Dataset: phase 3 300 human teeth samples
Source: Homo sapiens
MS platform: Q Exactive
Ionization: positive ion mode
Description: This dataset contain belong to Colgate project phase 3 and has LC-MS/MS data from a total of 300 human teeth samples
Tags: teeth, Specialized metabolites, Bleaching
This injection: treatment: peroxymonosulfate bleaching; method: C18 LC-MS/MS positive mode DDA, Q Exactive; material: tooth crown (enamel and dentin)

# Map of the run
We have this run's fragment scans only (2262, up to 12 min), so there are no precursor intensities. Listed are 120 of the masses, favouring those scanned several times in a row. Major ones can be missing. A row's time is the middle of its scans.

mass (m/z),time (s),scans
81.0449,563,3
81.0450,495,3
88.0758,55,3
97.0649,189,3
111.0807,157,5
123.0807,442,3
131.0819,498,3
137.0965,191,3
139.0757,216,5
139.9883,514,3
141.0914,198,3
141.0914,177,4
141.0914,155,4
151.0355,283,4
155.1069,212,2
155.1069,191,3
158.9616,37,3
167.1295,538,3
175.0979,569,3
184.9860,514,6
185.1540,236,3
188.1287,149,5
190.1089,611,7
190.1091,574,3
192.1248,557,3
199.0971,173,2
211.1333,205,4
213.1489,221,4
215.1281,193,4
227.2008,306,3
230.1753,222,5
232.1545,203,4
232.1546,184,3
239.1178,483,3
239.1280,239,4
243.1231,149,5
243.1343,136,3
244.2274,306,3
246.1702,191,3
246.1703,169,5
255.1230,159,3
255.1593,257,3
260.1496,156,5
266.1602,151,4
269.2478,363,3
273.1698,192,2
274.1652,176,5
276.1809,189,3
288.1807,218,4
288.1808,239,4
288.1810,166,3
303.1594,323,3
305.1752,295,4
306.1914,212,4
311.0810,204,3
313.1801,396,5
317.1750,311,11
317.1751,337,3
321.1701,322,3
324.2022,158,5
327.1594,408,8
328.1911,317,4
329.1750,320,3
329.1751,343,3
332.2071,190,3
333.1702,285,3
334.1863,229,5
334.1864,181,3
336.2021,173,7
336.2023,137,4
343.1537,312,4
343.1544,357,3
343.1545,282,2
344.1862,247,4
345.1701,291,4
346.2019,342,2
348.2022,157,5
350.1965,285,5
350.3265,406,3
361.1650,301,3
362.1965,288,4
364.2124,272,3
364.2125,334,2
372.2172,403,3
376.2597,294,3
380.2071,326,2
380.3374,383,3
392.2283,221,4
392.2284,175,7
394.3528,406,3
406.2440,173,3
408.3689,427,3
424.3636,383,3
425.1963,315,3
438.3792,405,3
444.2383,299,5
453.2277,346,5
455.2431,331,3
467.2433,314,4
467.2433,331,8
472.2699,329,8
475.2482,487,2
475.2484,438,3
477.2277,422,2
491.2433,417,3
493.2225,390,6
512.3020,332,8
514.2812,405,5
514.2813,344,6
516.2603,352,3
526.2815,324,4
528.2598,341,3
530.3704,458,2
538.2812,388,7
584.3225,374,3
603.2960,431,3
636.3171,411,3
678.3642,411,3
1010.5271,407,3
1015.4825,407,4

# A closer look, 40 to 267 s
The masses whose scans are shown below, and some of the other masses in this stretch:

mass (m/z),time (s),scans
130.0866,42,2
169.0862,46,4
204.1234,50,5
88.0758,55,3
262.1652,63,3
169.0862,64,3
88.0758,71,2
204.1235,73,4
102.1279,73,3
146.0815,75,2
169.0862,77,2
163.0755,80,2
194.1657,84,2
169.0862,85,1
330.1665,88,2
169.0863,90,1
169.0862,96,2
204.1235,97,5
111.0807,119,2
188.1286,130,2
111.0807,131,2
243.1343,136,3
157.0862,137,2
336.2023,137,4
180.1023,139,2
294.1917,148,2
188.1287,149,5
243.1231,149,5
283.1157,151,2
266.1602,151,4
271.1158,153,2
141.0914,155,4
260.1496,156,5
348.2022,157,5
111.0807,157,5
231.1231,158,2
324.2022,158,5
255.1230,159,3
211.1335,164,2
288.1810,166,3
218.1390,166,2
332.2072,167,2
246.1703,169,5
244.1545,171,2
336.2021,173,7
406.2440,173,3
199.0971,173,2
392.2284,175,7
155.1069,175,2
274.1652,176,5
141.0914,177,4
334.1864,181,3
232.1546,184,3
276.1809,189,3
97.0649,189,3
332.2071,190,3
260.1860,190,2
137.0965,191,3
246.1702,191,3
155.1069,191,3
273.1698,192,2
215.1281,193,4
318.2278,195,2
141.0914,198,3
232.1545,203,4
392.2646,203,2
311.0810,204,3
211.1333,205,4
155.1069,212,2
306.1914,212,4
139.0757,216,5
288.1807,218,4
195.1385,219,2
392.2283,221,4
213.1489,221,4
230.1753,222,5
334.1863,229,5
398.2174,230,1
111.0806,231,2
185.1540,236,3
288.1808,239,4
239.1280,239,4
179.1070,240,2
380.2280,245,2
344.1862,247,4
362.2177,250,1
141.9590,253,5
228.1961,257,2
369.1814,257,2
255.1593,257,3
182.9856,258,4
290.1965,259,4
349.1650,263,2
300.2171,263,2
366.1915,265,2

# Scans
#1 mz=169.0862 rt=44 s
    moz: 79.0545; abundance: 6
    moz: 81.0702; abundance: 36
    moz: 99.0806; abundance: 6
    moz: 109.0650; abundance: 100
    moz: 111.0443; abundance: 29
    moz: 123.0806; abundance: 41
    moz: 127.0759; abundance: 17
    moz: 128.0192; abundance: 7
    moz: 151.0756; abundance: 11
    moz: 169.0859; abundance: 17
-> Assigned product ions: 151.0756 C9H11O2+, 127.0759 C7H11O2+, 111.0443 C6H7O2+, 109.0650 C7H9O+, 99.0806 C6H11O+, 81.0702 C6H9+. The ion is C9H13O3+.

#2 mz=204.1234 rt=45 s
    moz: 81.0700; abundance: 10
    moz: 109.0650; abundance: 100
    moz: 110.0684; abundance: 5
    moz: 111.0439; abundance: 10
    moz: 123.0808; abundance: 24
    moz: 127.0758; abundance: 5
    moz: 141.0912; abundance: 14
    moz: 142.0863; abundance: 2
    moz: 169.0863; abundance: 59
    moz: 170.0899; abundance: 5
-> The ion is C9H18NO4+. Likely class: Lactones.

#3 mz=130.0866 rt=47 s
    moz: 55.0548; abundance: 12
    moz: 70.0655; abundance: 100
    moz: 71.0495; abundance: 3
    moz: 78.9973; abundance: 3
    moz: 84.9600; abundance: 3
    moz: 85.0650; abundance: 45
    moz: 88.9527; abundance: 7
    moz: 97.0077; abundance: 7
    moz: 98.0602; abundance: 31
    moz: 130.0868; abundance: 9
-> Fragments: 98.0602 C5H8NO+, 85.0650 C5H9O+, 70.0655 C4H8N+, 55.0548 C4H7+. The ion is C6H12NO2+.

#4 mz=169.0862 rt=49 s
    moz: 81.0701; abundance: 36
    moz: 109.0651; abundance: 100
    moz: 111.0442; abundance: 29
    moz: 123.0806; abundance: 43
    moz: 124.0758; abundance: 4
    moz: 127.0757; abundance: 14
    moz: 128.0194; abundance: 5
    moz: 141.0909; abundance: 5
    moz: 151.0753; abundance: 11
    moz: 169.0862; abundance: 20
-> The ion is C9H13O3+.

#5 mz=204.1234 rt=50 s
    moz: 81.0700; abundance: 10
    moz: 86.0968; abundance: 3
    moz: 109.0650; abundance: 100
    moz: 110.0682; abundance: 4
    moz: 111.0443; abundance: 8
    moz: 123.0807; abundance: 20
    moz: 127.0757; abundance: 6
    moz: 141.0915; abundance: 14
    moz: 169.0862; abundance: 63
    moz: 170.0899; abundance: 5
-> The ion is C9H18NO4+. Likely class: Lactones.

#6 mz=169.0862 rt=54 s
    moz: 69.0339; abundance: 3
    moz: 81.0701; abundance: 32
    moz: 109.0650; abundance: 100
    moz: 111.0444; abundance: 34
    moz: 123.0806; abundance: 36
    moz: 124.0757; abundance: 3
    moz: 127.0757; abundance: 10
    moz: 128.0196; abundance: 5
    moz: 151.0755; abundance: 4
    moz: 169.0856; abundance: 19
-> The ion is C9H13O3+.

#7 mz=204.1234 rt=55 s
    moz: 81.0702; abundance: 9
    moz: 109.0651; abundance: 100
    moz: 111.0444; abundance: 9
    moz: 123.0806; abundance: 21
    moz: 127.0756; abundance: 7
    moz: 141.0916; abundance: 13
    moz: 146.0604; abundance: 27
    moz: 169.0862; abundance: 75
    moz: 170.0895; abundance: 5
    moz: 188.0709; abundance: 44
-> C9H18NO4+; most likely C9H14O4 as [M+NH4]+. No structure assigned. Likely class: Lactones.

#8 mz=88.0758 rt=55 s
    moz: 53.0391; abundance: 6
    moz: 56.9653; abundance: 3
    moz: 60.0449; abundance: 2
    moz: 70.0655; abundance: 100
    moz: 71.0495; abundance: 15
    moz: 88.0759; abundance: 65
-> Peaks explained: 71.0495 C4H7O+, 70.0655 C4H8N+, 53.0391 C4H5+. C4H10NO+; most likely C4H9NO as [M+H]+. No structure assigned.
Structure candidates for C4H9NO [M+H]+, most likely first:
3-iminobutan-2-ol, CC(=N)C(C)O: 12%
4-iminobutan-2-ol, CC(O)CC=N: 8%
4-iminobutan-1-ol, N=CCCCO: 5%
not listed: 75%

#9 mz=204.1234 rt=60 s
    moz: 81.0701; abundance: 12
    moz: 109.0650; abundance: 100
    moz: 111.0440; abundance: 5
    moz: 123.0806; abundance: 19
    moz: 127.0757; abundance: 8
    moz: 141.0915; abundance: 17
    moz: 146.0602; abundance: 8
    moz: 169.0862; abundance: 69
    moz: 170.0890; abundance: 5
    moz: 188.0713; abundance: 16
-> Peaks explained: 169.0862 C9H13O3+, 141.0915 C8H13O2+, 109.0650 C7H9O+, 81.0701 C6H9+. The ion is C9H18NO4+. Likely class: Lactones.

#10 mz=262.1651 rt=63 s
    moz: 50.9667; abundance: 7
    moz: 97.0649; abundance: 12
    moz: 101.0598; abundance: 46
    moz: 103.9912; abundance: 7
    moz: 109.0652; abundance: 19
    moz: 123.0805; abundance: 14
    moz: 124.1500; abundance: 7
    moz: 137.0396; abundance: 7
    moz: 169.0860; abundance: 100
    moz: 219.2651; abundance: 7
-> C12H24NO5+; most likely C12H20O5 as [M+NH4]+. No structure assigned.

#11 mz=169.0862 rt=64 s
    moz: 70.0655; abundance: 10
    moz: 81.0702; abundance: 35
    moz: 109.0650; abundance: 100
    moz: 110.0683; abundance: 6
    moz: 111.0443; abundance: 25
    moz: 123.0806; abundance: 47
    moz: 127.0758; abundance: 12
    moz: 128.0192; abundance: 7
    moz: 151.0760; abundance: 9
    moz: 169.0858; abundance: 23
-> The ion is best explained as C9H13O3+.

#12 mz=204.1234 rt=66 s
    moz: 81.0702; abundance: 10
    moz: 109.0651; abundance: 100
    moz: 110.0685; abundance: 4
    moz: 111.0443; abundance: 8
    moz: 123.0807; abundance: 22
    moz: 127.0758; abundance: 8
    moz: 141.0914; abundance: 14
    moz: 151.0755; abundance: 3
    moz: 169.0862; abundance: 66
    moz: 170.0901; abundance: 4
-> C9H18NO4+; most likely C9H14O4 as [M+NH4]+. No structure assigned. Likely class: Lactones.
Structure candidates for C9H14O4 [M+NH4]+, most likely first:
3-(2,2-dimethyl-5-oxooxolan-3-yl)propanoic acid, CC1(C)OC(=O)CC1CCC(=O)O: 6%
3-hydroxy-5,5-dimethyl-3-(2-oxopropyl)oxolan-2-one, CC(=O)CC1(O)CC(C)(C)OC1=O: 4%
not listed: 90%

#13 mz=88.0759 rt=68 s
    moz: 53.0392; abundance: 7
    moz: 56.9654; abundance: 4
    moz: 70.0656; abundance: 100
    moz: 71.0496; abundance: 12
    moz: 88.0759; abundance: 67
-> C4H10NO+; most likely C4H9NO as [M+H]+. No structure assigned.
Structure candidates for C4H9NO [M+H]+, most likely first:
3-iminobutan-2-ol, CC(=N)C(C)O: 12%
4-iminobutan-2-ol, CC(O)CC=N: 8%
4-iminobutan-1-ol, N=CCCCO: 5%
not listed: 75%

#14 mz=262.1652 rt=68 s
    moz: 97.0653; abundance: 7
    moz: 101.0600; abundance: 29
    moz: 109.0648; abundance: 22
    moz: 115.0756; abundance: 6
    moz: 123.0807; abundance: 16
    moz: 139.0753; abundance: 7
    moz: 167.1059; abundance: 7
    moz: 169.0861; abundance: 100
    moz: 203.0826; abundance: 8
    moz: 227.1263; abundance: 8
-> The ion is C12H24NO5+.

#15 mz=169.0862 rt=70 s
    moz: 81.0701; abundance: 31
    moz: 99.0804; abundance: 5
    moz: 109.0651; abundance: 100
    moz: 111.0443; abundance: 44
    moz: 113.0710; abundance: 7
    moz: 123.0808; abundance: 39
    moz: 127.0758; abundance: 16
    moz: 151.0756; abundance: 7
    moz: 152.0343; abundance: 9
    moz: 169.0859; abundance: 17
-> Fragments: 127.0758 C7H11O2+, 111.0443 C6H7O2+, 109.0651 C7H9O+, 81.0701 C6H9+. The ion is C9H13O3+.

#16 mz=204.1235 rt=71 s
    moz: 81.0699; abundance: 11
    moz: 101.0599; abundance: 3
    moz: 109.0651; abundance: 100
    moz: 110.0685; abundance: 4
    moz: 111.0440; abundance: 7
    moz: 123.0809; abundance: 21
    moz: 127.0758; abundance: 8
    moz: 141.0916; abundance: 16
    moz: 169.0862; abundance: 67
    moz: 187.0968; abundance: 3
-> Assigned product ions: 169.0862 C9H13O3+, 141.0916 C8H13O2+, 127.0758 C7H11O2+, 111.0440 C6H7O2+, 109.0651 C7H9O+, 81.0699 C6H9+. The ion is C9H18NO4+. Likely class: Lactones.

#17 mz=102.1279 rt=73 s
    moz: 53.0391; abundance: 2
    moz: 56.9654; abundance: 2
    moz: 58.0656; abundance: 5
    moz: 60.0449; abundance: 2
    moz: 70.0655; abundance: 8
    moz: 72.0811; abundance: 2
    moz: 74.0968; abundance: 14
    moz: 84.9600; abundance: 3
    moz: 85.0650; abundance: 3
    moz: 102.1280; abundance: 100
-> Peaks explained: 74.0968 C4H12N+, 72.0811 C4H10N+, 58.0656 C3H8N+. C6H16N+; most likely C6H15N as [M+H]+. No structure assigned. Likely class: Organonitrogen compounds.
Structure candidates for C6H15N [M+H]+, most likely first:
Triethylamine, CCN(CC)CC: 36%
N,N-dimethylbutylamine, CCCCN(C)C: 5%
hexylamine, CCCCCCN: 4%
not listed: 55%

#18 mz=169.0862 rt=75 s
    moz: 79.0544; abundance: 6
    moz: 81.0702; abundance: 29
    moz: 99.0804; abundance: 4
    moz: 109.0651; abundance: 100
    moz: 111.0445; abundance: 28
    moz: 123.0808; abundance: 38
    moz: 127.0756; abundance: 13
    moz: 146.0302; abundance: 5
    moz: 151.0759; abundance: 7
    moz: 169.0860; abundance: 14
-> Peaks explained: 109.0651 C7H9O+, 81.0702 C6H9+. The ion is C9H13O3+.

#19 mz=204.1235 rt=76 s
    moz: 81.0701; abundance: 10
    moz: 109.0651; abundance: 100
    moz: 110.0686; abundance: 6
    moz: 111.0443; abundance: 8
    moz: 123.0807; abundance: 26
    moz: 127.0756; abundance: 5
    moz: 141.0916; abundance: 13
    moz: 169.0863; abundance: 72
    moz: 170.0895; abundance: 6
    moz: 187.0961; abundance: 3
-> C9H18NO4+; most likely C9H14O4 as [M+NH4]+. No structure assigned. Likely class: Lactones.
Structure candidates for C9H14O4 [M+NH4]+, most likely first:
3-(2,2-dimethyl-5-oxooxolan-3-yl)propanoic acid, CC1(C)OC(=O)CC1CCC(=O)O: 6%
3-hydroxy-5,5-dimethyl-3-(2-oxopropyl)oxolan-2-one, CC(=O)CC1(O)CC(C)(C)OC1=O: 4%
not listed: 90%

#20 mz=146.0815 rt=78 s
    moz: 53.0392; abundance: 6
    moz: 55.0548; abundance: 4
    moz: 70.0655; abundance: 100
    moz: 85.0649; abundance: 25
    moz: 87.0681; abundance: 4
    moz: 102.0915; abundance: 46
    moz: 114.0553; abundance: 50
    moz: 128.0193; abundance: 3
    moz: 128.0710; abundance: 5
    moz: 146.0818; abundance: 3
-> Peaks explained: 128.0710 C6H10NO2+, 114.0553 C5H8NO2+, 102.0915 C5H12NO+, 85.0649 C5H9O+, 70.0655 C4H8N+, 53.0392 C4H5+. C6H12NO3+; most likely C6H11NO3 as [M+H]+. No structure assigned.

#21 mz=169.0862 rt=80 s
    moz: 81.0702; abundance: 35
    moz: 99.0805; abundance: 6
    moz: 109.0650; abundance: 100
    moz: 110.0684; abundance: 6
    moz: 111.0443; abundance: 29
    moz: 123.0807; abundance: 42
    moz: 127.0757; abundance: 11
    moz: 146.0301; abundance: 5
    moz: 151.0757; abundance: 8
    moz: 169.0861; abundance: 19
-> The ion is C9H13O3+.

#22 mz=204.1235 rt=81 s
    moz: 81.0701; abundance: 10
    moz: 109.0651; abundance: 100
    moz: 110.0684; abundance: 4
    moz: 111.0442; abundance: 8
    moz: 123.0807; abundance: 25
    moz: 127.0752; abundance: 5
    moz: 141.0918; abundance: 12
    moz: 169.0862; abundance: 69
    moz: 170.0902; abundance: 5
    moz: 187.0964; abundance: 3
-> Peaks explained: 169.0862 C9H13O3+, 141.0918 C8H13O2+, 109.0651 C7H9O+, 81.0701 C6H9+. C9H18NO4+; most likely C9H14O4 as [M+NH4]+. No structure assigned. Likely class: Lactones.
Structure candidates for C9H14O4 [M+NH4]+, most likely first:
3-(2,2-dimethyl-5-oxooxolan-3-yl)propanoic acid, CC1(C)OC(=O)CC1CCC(=O)O: 6%
3-hydroxy-5,5-dimethyl-3-(2-oxopropyl)oxolan-2-one, CC(=O)CC1(O)CC(C)(C)OC1=O: 4%
not listed: 90%

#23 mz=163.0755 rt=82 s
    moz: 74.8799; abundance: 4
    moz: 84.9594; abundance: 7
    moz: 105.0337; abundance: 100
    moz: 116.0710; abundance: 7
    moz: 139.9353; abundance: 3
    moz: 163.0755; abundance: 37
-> C10H11O2+; most likely C10H10O2 as [M+H]+. No structure assigned.
Structure candidates for C10H10O2 [M+H]+, most likely first:
Allyl benzoate, C=CCOC(=O)c1ccccc1: 9%
Benzoylacetone, CC(=O)CC(=O)c1ccccc1: 4%
not listed: 87%

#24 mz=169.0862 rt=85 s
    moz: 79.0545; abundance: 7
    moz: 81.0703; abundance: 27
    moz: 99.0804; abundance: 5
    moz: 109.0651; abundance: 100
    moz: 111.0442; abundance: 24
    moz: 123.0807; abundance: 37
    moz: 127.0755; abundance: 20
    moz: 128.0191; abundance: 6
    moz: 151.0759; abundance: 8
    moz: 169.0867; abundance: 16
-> The ion is C9H13O3+.

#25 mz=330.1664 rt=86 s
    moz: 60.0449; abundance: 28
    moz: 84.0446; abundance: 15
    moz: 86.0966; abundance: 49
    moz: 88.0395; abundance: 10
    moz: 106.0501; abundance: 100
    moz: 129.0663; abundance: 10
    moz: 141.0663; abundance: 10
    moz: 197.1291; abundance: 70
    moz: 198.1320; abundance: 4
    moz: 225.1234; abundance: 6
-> Assigned ions: 197.1291 C10H17N2O2+, 106.0501 C3H8NO3+, 88.0395 C3H6NO2+, 86.0966 C5H12N+, 84.0446 C4H6NO+, 60.0449 C2H6NO+. The ion is C14H24N3O6+. Likely class: Carboxylic acids and derivatives.
Structure candidates, most likely first:
Glu-Leu-Ser, CC(C)CC(NC(=O)C(N)CCC(=O)O)C(=O)NC(CO)C(=O)O as [M+H-H2O]+: 12%
CC(C)CC(NC(=O)C1CCC(=O)N1)C(=O)NC(CO)C(=O)O as [M+H]+ (in silico): 7%
Glu-Ile-Ser, CCC(C)C(NC(=O)C(N)CCC(=O)O)C(=O)NC(CO)C(=O)O as [M+H-H2O]+: 4%
not listed: 77%

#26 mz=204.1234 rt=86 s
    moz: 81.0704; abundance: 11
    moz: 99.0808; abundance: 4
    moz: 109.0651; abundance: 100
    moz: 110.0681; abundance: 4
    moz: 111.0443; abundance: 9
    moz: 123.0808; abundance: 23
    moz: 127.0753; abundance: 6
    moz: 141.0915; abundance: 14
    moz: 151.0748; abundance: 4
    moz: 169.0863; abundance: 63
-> The ion is C9H18NO4+. Likely class: Lactones.

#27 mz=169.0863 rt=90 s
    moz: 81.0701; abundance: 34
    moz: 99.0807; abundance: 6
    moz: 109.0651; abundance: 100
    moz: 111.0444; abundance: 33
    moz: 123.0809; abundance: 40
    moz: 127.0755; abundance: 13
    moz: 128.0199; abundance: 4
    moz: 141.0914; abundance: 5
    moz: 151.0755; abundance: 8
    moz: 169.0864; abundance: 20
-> The ion is C9H13O3+.

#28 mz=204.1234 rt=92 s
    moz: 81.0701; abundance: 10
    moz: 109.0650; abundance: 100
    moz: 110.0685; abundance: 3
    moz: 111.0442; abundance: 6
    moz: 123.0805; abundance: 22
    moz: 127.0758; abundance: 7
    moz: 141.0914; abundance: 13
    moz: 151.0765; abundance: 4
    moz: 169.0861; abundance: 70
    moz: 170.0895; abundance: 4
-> Fragment formulas: 169.0861 C9H13O3+, 141.0914 C8H13O2+, 127.0758 C7H11O2+, 111.0442 C6H7O2+, 109.0650 C7H9O+, 81.0701 C6H9+. The ion is C9H18NO4+. Likely class: Lactones.

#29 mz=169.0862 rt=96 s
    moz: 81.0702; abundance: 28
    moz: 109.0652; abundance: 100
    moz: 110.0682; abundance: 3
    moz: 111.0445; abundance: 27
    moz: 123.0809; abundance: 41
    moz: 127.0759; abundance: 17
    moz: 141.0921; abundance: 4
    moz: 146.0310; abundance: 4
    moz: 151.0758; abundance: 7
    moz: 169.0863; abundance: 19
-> The ion is C9H13O3+.

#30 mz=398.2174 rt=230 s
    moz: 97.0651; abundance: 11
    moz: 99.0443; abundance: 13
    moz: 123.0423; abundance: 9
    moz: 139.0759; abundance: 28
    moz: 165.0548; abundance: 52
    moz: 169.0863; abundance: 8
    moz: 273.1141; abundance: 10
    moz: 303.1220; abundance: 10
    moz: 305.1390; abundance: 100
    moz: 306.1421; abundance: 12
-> Low-mass fragments fit 169.0863 C9H13O3+, 139.0759 C8H11O2+, 99.0443 C5H7O2+, 97.0651 C6H9O+. Candidate ion formulas, none certain: C20H32NO7+ 0.56.

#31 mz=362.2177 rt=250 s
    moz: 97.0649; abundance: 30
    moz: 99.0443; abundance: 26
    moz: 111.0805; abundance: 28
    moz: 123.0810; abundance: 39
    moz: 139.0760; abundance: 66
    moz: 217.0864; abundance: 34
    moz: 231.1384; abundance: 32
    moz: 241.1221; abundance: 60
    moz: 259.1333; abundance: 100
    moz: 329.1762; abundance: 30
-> Tentative composition C17H32NO7+. A better scan would help confirm this.

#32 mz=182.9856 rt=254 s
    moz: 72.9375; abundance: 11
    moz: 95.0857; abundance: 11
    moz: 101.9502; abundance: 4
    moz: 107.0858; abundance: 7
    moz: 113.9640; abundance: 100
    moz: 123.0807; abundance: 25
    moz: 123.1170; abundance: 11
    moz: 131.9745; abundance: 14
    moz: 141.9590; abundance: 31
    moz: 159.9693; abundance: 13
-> Reads as iron adduct ion (FeC5H7N2O2+).

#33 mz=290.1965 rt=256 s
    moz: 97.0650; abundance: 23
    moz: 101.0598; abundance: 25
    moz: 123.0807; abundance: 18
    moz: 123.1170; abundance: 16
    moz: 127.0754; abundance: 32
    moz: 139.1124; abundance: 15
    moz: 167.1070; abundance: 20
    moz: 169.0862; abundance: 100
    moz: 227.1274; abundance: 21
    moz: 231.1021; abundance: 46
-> Fragment formulas: 127.0754 C7H11O2+, 101.0598 C5H9O2+, 97.0650 C6H9O+. C14H28NO5+; most likely C14H24O5 as [M+NH4]+. No structure assigned.

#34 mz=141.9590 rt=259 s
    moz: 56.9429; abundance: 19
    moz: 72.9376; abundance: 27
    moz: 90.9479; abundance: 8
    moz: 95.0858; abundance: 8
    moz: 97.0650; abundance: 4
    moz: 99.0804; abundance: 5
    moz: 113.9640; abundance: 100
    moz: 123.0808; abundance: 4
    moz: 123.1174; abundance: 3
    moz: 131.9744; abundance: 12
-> Reads as iron adduct ion (FeC3H4NO2+).

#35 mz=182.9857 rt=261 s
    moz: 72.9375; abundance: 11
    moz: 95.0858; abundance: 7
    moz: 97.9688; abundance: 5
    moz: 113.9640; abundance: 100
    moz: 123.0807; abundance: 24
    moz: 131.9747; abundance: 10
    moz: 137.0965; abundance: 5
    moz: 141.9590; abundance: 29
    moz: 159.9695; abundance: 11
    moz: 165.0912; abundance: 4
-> Reads as inorganic or metal-containing ion.

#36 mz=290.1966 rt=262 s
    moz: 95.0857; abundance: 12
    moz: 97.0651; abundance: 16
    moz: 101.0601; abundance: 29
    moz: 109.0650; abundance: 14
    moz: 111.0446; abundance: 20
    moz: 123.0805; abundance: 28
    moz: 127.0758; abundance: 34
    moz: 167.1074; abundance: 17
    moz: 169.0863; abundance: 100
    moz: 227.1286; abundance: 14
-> Assigned product ions: 127.0758 C7H11O2+, 111.0446 C6H7O2+, 101.0601 C5H9O2+. C14H28NO5+; most likely C14H24O5 as [M+NH4]+. No structure assigned.

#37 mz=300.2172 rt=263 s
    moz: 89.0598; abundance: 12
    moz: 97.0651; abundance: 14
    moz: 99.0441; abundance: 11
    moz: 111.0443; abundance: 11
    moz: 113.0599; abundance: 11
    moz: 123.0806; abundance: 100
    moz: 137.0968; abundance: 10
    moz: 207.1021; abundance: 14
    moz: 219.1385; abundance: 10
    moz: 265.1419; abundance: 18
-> Peaks explained: 111.0443 C6H7O2+, 97.0651 C6H9O+. Tentative composition C16H30NO4+.

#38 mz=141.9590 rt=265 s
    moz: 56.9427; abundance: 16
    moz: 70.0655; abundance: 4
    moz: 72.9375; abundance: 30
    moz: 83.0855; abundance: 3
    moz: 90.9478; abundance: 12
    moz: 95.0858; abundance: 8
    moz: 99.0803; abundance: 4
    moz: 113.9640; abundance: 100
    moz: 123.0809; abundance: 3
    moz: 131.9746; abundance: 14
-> Reads as inorganic or metal-containing ion.

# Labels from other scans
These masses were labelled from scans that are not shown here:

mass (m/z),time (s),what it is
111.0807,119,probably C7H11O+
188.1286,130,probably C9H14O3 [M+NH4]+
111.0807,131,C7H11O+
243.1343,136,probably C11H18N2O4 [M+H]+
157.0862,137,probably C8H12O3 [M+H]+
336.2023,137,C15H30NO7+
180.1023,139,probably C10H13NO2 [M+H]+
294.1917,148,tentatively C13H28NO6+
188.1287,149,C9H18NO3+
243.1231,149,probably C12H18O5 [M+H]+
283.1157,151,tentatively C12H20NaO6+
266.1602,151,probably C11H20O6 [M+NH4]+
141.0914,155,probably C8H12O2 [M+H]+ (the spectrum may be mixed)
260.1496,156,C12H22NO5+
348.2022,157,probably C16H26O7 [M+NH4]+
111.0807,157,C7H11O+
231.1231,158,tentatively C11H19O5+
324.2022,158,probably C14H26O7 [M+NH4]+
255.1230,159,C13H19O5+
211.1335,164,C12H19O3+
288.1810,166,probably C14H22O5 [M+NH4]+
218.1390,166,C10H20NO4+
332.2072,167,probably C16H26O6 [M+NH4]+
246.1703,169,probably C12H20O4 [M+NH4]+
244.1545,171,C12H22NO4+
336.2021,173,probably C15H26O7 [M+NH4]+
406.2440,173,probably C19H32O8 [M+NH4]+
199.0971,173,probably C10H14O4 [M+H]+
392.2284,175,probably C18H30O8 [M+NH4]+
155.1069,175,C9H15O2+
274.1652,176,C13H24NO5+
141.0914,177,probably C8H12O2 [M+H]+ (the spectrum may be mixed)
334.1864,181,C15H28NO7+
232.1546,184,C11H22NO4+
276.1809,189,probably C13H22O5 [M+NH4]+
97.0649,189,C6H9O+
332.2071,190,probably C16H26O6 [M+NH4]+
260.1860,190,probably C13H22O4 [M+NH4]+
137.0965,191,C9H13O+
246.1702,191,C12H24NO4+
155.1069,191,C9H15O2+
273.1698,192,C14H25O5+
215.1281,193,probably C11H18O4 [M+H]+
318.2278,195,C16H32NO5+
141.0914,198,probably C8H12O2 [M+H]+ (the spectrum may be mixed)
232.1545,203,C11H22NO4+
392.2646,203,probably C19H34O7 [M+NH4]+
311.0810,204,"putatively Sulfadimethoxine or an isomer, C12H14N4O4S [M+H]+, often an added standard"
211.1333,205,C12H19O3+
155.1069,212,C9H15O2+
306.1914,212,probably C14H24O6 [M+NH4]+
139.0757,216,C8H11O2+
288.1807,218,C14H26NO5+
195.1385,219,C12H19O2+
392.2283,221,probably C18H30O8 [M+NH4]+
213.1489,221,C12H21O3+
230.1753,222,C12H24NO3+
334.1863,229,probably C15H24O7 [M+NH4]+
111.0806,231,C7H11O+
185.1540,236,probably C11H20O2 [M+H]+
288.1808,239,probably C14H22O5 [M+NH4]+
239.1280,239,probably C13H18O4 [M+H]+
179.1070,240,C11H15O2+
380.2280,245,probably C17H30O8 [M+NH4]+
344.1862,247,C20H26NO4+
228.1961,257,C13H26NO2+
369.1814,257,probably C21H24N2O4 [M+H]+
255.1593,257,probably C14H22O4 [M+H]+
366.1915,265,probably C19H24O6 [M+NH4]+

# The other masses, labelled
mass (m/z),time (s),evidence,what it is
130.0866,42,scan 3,C6H12NO2+
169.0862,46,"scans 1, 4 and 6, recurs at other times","C9H13O3+ (perhaps background, or a peak's tail)"
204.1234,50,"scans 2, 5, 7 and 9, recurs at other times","probably C9H14O4 [M+NH4]+ (perhaps background, or a peak's tail)"
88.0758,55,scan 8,probably C4H9NO [M+H]+
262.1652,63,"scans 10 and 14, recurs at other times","probably C12H20O5 [M+NH4]+ (perhaps background, or a peak's tail)"
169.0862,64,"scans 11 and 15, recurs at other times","C9H13O3+ (perhaps background, or a peak's tail)"
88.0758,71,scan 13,probably C4H9NO [M+H]+
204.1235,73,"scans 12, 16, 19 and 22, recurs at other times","probably C9H14O4 [M+NH4]+ (perhaps background, or a peak's tail)"
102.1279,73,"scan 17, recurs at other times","probably C6H15N [M+H]+ (perhaps background, or a peak's tail)"
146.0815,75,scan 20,probably C6H11NO3 [M+H]+
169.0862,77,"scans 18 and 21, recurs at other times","C9H13O3+ (perhaps background, or a peak's tail)"
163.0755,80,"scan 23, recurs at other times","probably C10H10O2 [M+H]+ (perhaps background, or a peak's tail)"
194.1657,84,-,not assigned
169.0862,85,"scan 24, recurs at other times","C9H13O3+ (perhaps background, or a peak's tail)"
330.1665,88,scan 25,C14H24N3O6+
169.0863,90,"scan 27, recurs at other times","C9H13O3+ (perhaps background, or a peak's tail)"
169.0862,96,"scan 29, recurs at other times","C9H13O3+ (perhaps background, or a peak's tail)"
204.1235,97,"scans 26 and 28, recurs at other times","C9H18NO4+ (perhaps background, or a peak's tail)"
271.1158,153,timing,probably [M+Na]+ of the molecule that gives 266.1602 (C11H20O6)
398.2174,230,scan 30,not assigned
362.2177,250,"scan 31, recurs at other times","tentatively C17H32NO7+ (perhaps background, or a peak's tail)"
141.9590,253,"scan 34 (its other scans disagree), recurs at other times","probably an iron adduct ion (perhaps background, or a peak's tail)"
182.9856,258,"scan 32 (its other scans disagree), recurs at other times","probably an iron adduct ion (perhaps background, or a peak's tail)"
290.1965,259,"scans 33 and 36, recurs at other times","probably C14H24O5 [M+NH4]+ (perhaps background, or a peak's tail)"
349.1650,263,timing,probably [M+H]+ of the molecule that gives 366.1915 (C19H24O6)
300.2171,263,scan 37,tentatively C16H30NO4+

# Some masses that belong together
- At 151 s, 2 masses probably come from one molecule, C11H20O6: 266.1602 [M+NH4]+ and 271.1158 [M+Na]+.
- At 265 s, 2 masses probably come from one molecule, C19H24O6: 366.1915 [M+NH4]+ and 349.1650 [M+H]+.